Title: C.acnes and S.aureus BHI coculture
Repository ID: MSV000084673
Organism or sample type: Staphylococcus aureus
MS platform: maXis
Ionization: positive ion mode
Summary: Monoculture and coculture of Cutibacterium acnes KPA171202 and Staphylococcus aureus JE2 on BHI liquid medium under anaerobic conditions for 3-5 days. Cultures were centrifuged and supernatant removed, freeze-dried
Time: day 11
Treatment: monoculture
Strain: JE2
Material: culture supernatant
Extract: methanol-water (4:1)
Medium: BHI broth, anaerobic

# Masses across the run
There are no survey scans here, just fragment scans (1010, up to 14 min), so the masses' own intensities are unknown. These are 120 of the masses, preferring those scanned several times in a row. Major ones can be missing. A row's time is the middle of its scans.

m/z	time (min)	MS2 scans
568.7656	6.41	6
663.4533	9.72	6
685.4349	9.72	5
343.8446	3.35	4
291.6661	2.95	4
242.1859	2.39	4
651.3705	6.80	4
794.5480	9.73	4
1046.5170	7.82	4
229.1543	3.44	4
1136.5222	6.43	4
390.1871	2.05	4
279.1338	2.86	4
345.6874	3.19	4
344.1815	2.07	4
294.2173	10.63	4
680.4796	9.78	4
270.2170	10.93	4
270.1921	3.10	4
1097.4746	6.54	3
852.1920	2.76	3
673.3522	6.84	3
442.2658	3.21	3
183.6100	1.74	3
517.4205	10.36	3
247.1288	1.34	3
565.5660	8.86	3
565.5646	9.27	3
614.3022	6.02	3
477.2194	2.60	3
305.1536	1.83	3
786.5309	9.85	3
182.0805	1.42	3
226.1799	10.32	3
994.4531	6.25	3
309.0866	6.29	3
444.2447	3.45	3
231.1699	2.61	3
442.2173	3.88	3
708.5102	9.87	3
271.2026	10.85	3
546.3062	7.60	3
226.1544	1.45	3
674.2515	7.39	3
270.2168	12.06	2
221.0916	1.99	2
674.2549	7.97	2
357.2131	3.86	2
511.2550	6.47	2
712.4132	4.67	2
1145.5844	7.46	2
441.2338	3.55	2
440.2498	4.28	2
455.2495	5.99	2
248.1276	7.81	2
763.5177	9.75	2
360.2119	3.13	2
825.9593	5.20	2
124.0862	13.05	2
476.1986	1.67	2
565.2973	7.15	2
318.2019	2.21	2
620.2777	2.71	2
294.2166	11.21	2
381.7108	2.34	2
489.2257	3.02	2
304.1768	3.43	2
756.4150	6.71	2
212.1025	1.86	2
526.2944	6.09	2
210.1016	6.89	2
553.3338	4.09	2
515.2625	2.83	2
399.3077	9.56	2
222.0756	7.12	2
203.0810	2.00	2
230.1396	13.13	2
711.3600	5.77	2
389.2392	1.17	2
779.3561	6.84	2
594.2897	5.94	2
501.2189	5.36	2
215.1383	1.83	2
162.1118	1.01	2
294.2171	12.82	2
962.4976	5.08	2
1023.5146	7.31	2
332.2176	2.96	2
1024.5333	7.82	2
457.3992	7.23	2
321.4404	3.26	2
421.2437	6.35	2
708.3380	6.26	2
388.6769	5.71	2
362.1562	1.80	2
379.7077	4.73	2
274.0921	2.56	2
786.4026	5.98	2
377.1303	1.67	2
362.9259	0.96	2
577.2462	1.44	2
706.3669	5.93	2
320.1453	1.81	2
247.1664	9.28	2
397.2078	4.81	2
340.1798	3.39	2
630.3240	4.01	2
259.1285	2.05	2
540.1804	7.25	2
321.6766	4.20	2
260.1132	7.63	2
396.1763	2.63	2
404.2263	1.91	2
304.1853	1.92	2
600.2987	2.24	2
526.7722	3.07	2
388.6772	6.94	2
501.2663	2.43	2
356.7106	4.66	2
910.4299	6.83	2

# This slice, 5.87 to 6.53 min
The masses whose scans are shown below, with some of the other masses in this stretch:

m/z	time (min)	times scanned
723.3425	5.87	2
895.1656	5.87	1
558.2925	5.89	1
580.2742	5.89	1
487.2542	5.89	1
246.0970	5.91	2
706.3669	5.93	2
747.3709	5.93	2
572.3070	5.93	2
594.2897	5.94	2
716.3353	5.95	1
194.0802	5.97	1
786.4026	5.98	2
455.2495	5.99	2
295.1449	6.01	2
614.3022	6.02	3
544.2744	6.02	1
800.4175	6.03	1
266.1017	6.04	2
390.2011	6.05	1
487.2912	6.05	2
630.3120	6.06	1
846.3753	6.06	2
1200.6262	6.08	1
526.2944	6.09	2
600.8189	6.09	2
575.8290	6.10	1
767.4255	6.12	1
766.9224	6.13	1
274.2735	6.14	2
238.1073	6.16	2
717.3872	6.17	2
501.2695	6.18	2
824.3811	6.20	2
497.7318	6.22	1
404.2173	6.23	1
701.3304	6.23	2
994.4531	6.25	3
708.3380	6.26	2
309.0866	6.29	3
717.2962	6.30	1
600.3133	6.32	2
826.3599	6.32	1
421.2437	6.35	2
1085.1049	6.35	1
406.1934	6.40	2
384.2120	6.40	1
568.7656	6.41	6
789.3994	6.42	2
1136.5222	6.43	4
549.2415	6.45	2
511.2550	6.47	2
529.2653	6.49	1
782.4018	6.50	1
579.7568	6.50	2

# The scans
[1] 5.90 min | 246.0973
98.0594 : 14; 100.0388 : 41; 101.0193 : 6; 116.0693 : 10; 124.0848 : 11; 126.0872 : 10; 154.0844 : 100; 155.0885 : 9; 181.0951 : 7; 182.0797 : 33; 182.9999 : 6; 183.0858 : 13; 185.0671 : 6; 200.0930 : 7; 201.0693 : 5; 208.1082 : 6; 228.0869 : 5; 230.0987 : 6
Best ion formula, uncertain: C10H16NO6+. This scan alone may not settle the call.

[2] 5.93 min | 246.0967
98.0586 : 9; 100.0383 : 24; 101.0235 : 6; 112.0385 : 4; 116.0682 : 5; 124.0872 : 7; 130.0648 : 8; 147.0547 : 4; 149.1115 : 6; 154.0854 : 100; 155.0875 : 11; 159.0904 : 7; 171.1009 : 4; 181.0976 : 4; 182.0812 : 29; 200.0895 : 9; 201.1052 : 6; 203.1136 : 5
Ion C10H16NO6+, likely [M+H]+ of C10H15NO6; structure open. Likely class: Carboxylic acids and derivatives.
Ranked candidates for C10H15NO6 [M+H]+: CC(C)C(NC(=O)C(=O)CCC(=O)O)C(=O)O (in silico) (0.15); 2-formamido-3-oxo-2-propan-2-ylhexanedioic acid, CC(C)C(NC=O)(C(=O)O)C(=O)CCC(=O)O (0.06); something else (0.79)
Annotated peaks: 182.0812 = C9H12NO3+ loss of CH2O2 + H2O; 154.0854 = C8H12NO2+ loss of C2H4O4; 130.0648 = C9H8N+; 101.0235 = C4H5O3+; 100.0383 = C4H6NO2+; 98.0586 = C5H8NO+

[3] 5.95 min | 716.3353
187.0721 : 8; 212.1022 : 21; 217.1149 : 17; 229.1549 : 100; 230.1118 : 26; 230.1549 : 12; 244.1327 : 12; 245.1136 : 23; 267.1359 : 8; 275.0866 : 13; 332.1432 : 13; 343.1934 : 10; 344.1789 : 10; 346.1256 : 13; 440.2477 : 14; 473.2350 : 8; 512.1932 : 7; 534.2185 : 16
Formula candidates: C34H51N3NaO12+ 0.38. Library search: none.

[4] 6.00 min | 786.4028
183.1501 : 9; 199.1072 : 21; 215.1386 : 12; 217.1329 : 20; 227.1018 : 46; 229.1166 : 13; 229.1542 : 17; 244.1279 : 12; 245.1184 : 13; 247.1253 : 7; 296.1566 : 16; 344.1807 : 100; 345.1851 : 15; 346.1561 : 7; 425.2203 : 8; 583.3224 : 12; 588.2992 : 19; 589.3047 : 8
Ion C38H56N7O11+, likely [M+H]+ of C38H55N7O11; structure open.
Annotated peaks: 588.2992 = C29H42N5O8+; 583.3224 = C30H43N6O6+; 244.1279 = C10H18N3O4+; 229.1542 = C11H21N2O3+; 229.1166 = C10H17N2O4+; 227.1018 = C10H15N2O4+; 217.1329 = C13H17N2O+; 215.1386 = C10H19N2O3+; 199.1072 = C9H15N2O3+

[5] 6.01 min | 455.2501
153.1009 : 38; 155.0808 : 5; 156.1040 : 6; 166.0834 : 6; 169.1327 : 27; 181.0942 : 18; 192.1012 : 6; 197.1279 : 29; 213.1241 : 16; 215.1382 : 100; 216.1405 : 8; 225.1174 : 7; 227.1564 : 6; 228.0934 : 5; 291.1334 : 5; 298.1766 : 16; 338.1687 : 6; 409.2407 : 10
Best ion formula, uncertain: C21H35N4O7+.
Annotated peaks: 338.1687 = C16H24N3O5+; 298.1766 = C16H26O5+•; 291.1334 = C15H19N2O4+; 225.1174 = C6H17N4O5+; 215.1382 = C10H19N2O3+; 213.1241 = C13H15N3+•; 197.1279 = C10H17N2O2+; 192.1012 = C11H14NO2+; 169.1327 = C9H17N2O+; 155.0808 = C7H11N2O2+; 153.1009 = C8H13N2O+

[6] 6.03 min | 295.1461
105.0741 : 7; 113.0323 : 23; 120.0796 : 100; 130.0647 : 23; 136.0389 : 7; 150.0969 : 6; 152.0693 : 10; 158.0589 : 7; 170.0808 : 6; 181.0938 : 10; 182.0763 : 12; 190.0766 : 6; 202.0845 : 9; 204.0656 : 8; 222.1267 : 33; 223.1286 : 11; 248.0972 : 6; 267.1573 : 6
Small ions: 130.0647 C9H8N+, 120.0796 C8H10N+. Formula: undetermined. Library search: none.

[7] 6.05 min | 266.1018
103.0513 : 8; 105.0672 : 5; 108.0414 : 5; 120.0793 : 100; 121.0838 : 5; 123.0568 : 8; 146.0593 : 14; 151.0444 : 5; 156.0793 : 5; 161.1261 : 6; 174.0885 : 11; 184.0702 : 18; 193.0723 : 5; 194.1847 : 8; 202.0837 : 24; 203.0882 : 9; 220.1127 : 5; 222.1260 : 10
Ion C13H16NO5+, likely [M+H]+ of C13H15NO5; structure open. This scan alone may not settle the call.
Ranked candidates for C13H15NO5 [M+H]+: N-succinyl-phenylalanine, O=C(O)CCC(=O)NC(Cc1ccccc1)C(=O)O (0.34); CC(C(=O)O)C(=O)NC(Cc1ccccc1)C(=O)O (0.04); something else (0.62)
Annotated peaks: 156.0793 = C11H10N+; 146.0593 = C9H8NO+; 120.0793 = C8H10N+

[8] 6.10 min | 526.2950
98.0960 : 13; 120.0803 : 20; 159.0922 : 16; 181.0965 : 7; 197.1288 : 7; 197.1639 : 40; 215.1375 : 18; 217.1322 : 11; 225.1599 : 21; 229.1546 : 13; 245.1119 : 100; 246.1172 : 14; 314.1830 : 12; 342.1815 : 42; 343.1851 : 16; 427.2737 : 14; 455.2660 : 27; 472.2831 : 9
Small ions: 120.0803 C8H10N+, 98.0960 C6H12N+. Formula: undetermined. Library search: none.

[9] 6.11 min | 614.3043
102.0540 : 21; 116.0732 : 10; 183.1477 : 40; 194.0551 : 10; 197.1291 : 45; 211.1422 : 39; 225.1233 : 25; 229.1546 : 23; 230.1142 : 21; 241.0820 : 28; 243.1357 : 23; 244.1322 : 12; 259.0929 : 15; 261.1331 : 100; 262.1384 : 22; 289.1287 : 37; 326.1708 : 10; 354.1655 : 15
Small ions: 102.0540 C4H8NO2+. Formula candidates: C30H45N3NaO9+ 0.12. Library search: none.

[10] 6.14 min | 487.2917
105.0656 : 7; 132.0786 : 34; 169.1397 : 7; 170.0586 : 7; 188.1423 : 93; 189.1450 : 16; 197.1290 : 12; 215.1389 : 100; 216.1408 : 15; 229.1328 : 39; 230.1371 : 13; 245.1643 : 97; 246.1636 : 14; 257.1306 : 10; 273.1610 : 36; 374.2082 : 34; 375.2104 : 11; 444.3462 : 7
Ion C26H39N4O5+, likely [M+H]+ of C26H38N4O5; structure open.
Annotated peaks: 257.1306 = C20H17+; 245.1643 = C15H21N2O+; 229.1328 = C14H17N2O+; 215.1389 = C10H19N2O3+; 188.1423 = C13H18N+; 170.0586 = C11H8NO+; 105.0656 = C3H9N2O2+

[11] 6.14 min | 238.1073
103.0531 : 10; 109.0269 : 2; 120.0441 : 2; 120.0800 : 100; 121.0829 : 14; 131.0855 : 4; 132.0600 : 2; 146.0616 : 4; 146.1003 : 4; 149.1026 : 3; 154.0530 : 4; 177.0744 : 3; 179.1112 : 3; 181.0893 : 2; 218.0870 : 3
Tentatively N-lactoyl-phenylalanine, CC(O)C(=O)NC(Cc1ccccc1)C(=O)O (C12H15NO4, [M+H]+). This scan alone may not settle the call.
Ranked candidates for C12H15NO4 [M+H]+: N-lactoyl-phenylalanine, CC(O)C(=O)NC(Cc1ccccc1)C(=O)O (0.51); something else (0.49)
Annotated peaks: 120.0800 = C8H10N+; 103.0531 = C8H7+

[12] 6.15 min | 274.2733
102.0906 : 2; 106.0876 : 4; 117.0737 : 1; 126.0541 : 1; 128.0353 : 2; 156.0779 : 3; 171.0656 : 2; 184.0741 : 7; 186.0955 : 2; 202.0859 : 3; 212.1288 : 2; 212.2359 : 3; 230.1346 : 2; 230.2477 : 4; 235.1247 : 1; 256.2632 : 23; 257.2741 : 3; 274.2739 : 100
Mass differences fit H2O to 256.2632. Formula: undetermined. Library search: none.

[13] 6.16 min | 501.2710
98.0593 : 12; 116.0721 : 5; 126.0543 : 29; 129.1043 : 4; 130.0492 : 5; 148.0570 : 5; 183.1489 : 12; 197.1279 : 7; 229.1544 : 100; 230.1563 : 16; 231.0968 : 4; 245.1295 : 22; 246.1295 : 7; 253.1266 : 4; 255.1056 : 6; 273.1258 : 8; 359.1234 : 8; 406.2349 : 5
Best ion formula, uncertain: C26H37N4O6+. This scan alone may not settle the call.
Annotated peaks: 359.1234 = C18H19N2O6+; 273.1258 = C20H17O+; 229.1544 = C11H21N2O3+; 197.1279 = C10H17N2O2+; 183.1489 = C10H19N2O+; 130.0492 = C5H8NO3+; 126.0543 = C6H8NO2+; 98.0593 = C5H8NO+

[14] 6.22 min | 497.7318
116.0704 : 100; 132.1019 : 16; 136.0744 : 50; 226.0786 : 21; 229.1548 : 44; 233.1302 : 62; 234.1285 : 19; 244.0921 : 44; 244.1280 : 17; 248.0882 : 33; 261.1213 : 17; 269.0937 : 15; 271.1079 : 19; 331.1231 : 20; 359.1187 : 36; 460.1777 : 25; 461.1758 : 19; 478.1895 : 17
Small ions: 132.1019 C6H14NO2+, 116.0704 C5H10NO2+. Formula: undetermined. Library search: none.

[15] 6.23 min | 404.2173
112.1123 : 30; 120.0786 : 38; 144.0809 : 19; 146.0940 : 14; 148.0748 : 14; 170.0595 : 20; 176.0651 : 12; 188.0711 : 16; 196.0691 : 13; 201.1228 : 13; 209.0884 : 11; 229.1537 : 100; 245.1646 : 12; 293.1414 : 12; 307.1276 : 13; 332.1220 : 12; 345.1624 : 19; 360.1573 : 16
Best ion formula, uncertain: C21H30N3O5+.
Annotated peaks: 332.1220 = C16H18N3O5+ loss of C5H12; 307.1276 = C15H19N2O5+ loss of C6H11N; 245.1646 = C15H21N2O+; 229.1537 = C11H21N2O3+; 201.1228 = C9H17N2O3+; 176.0651 = C5H10N3O4+; 170.0595 = C11H8NO+; 148.0748 = C9H10NO+; 144.0809 = C10H10N+; 112.1123 = C7H14N+

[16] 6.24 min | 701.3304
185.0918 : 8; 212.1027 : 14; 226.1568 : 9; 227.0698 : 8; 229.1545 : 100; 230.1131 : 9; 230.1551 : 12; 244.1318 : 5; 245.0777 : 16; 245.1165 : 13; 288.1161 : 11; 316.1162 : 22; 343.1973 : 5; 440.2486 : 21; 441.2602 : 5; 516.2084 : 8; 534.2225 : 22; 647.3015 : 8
Formula candidates: C37H48F3N4O4S+ 0.31. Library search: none.

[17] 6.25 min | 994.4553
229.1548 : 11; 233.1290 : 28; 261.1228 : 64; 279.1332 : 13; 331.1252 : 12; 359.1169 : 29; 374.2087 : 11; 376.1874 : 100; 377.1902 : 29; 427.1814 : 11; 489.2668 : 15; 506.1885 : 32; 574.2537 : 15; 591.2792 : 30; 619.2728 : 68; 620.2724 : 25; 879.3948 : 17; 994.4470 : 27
Best ion formula, uncertain: C47H64N9O15+.
Annotated peaks: 994.4470 = C47H64N9O15+ precursor; 331.1252 = C13H15N8O3+; 261.1228 = C14H17N2O3+

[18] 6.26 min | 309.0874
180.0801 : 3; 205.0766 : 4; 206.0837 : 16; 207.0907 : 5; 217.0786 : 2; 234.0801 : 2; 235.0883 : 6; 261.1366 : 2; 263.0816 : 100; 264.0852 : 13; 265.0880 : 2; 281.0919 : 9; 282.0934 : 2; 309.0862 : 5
Best ion formula, uncertain: C17H13N2O4+. This scan alone may not settle the call.

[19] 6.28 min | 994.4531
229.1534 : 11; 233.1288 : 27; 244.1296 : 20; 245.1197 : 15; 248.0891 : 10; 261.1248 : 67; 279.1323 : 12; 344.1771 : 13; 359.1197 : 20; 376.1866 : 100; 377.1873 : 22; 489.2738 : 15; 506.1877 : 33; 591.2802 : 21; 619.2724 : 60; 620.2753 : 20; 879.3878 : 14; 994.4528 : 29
Best ion formula, uncertain: C47H64N9O15+.
Annotated peaks: 994.4528 = C47H64N9O15+ precursor; 279.1323 = C14H19N2O4+; 248.0891 = C11H12N4O3+•; 244.1296 = C11H14N7+; 229.1534 = C11H21N2O3+

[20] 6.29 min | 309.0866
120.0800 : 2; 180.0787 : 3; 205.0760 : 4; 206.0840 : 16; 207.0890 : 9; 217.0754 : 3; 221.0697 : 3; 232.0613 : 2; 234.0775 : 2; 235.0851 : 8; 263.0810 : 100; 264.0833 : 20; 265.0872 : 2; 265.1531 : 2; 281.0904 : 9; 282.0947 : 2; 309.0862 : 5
[M+H]+ of C17H12N2O4, probably Flazin, O=C(O)c1cc2c([nH]c3ccccc32)c(-c2ccc(CO)o2)n1.
Ranked candidates for C17H12N2O4 [M+H]+: Flazin, O=C(O)c1cc2c([nH]c3ccccc32)c(-c2ccc(CO)o2)n1 (0.81); something else (0.19)
Annotated peaks: 309.0862 = C17H13N2O4+ precursor; 281.0904 = C16H13N2O3+ loss of CO; 263.0810 = C16H11N2O2+ loss of CH2O2; 235.0851 = C15H11N2O+ loss of C2H2O3; 205.0760 = C14H9N2+

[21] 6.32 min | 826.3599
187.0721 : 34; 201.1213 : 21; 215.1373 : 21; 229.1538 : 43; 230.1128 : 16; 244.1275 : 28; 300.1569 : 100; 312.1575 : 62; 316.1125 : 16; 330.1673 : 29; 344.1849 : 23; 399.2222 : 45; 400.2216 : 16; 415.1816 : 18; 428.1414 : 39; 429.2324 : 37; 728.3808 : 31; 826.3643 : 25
Mass differences fit H3PO4 to 728.3808. Formula: undetermined. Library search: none.

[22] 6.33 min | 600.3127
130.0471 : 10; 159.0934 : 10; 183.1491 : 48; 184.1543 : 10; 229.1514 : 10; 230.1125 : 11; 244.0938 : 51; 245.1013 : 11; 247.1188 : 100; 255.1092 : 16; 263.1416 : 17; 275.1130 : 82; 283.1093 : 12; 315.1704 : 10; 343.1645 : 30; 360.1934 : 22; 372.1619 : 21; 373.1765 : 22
Formula: undetermined. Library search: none.

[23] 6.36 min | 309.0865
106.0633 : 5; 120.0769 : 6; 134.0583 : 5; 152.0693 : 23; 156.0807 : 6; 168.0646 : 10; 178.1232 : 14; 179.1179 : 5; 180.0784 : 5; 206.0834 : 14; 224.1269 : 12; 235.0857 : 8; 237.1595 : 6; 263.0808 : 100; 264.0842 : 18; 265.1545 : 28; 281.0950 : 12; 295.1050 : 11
Tentatively Flazin, O=C(O)c1cc2c([nH]c3ccccc32)c(-c2ccc(CO)o2)n1 (C17H12N2O4, [M+H]+).

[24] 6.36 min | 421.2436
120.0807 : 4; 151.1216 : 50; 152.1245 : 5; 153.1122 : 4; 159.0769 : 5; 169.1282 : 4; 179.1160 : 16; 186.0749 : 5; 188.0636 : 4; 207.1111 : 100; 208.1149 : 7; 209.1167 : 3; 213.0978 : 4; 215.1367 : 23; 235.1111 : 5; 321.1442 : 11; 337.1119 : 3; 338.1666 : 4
Ion C21H33N4O5+, likely [M+H]+ of C21H32N4O5; structure open.
Annotated peaks: 321.1442 = C16H21N2O5+; 207.1111 = C11H15N2O2+; 186.0749 = C8H12NO4+; 151.1216 = C9H15N2+

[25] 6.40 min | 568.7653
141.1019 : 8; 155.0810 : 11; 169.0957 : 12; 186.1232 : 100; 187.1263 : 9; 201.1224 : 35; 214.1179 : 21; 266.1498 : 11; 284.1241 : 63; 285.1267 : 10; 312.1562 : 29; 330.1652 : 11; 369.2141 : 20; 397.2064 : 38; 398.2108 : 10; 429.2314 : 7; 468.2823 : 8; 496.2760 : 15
Small ions: 155.0810 C7H11N2O2+, 141.1019 C7H13N2O+. Formula: undetermined. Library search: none.

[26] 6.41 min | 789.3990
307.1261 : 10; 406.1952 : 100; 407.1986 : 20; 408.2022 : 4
Best ion formula, uncertain: C36H58N6NaO12+.

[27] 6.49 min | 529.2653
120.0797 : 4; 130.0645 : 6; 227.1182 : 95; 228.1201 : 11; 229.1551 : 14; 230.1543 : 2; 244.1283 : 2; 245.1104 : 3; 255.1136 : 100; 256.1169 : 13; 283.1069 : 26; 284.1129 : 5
Best ion formula, uncertain: C27H37N4O7+. This ion alone may not settle the call.

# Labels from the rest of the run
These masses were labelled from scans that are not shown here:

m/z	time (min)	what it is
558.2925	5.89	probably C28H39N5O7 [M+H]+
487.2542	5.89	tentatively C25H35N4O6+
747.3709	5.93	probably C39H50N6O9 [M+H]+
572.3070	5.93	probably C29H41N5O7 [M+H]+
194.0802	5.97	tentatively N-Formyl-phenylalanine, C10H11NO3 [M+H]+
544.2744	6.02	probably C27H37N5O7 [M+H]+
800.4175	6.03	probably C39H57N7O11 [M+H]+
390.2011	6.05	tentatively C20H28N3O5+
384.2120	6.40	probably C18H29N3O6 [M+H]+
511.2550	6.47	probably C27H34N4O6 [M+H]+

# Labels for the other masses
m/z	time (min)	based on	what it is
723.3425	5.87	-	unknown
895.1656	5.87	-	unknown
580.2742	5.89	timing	probably [M+Na]+ of the molecule that gives 558.2925 (C28H39N5O7)
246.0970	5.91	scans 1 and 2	probably C10H15NO6 [M+H]+
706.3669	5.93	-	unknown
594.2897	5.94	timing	probably [M+Na]+ of the molecule that gives 572.3070 (C29H41N5O7)
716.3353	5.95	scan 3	unknown
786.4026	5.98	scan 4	probably C38H55N7O11 [M+H]+
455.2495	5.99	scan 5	tentatively C21H35N4O7+
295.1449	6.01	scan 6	unknown
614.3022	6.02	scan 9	unknown
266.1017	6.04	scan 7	probably C13H15NO5 [M+H]+
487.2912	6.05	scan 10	probably C26H38N4O5 [M+H]+
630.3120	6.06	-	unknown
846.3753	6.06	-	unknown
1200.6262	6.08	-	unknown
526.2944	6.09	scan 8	unknown
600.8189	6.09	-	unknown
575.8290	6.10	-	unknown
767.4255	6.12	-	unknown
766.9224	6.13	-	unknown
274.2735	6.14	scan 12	unknown
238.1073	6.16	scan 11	tentatively N-lactoyl-phenylalanine, C12H15NO4 [M+H]+
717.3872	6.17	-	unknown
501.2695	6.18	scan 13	tentatively C26H37N4O6+
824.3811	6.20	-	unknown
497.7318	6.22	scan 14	unknown
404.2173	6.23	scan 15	tentatively C21H30N3O5+
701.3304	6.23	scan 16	unknown
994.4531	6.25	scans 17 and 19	tentatively C47H64N9O15+
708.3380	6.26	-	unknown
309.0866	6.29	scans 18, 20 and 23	likely Flazin, C17H12N2O4 [M+H]+
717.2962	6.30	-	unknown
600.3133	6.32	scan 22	unknown
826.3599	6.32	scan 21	unknown
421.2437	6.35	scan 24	probably C21H32N4O5 [M+H]+
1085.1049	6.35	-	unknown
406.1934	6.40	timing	probably [M+Na]+ of the molecule that gives 384.2120 (C18H29N3O6)
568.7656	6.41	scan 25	unknown
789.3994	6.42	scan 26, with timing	probably [2M+Na]+ of the molecule that gives 384.2120 (C18H29N3O6)
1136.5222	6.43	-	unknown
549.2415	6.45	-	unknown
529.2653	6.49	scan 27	tentatively C27H37N4O7+
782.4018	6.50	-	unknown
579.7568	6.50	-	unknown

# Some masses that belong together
- At 5.89 min, 2 masses probably come from one molecule, C28H39N5O7: 558.2925 [M+H]+ and 580.2742 [M+Na]+.
- At 5.93 min, 2 masses probably come from one molecule, C29H41N5O7: 572.3070 [M+H]+ and 594.2897 [M+Na]+.
- At 6.40 min, 3 masses probably come from one molecule, C18H29N3O6: 384.2120 [M+H]+, 406.1934 [M+Na]+ and 789.3994 [2M+Na]+.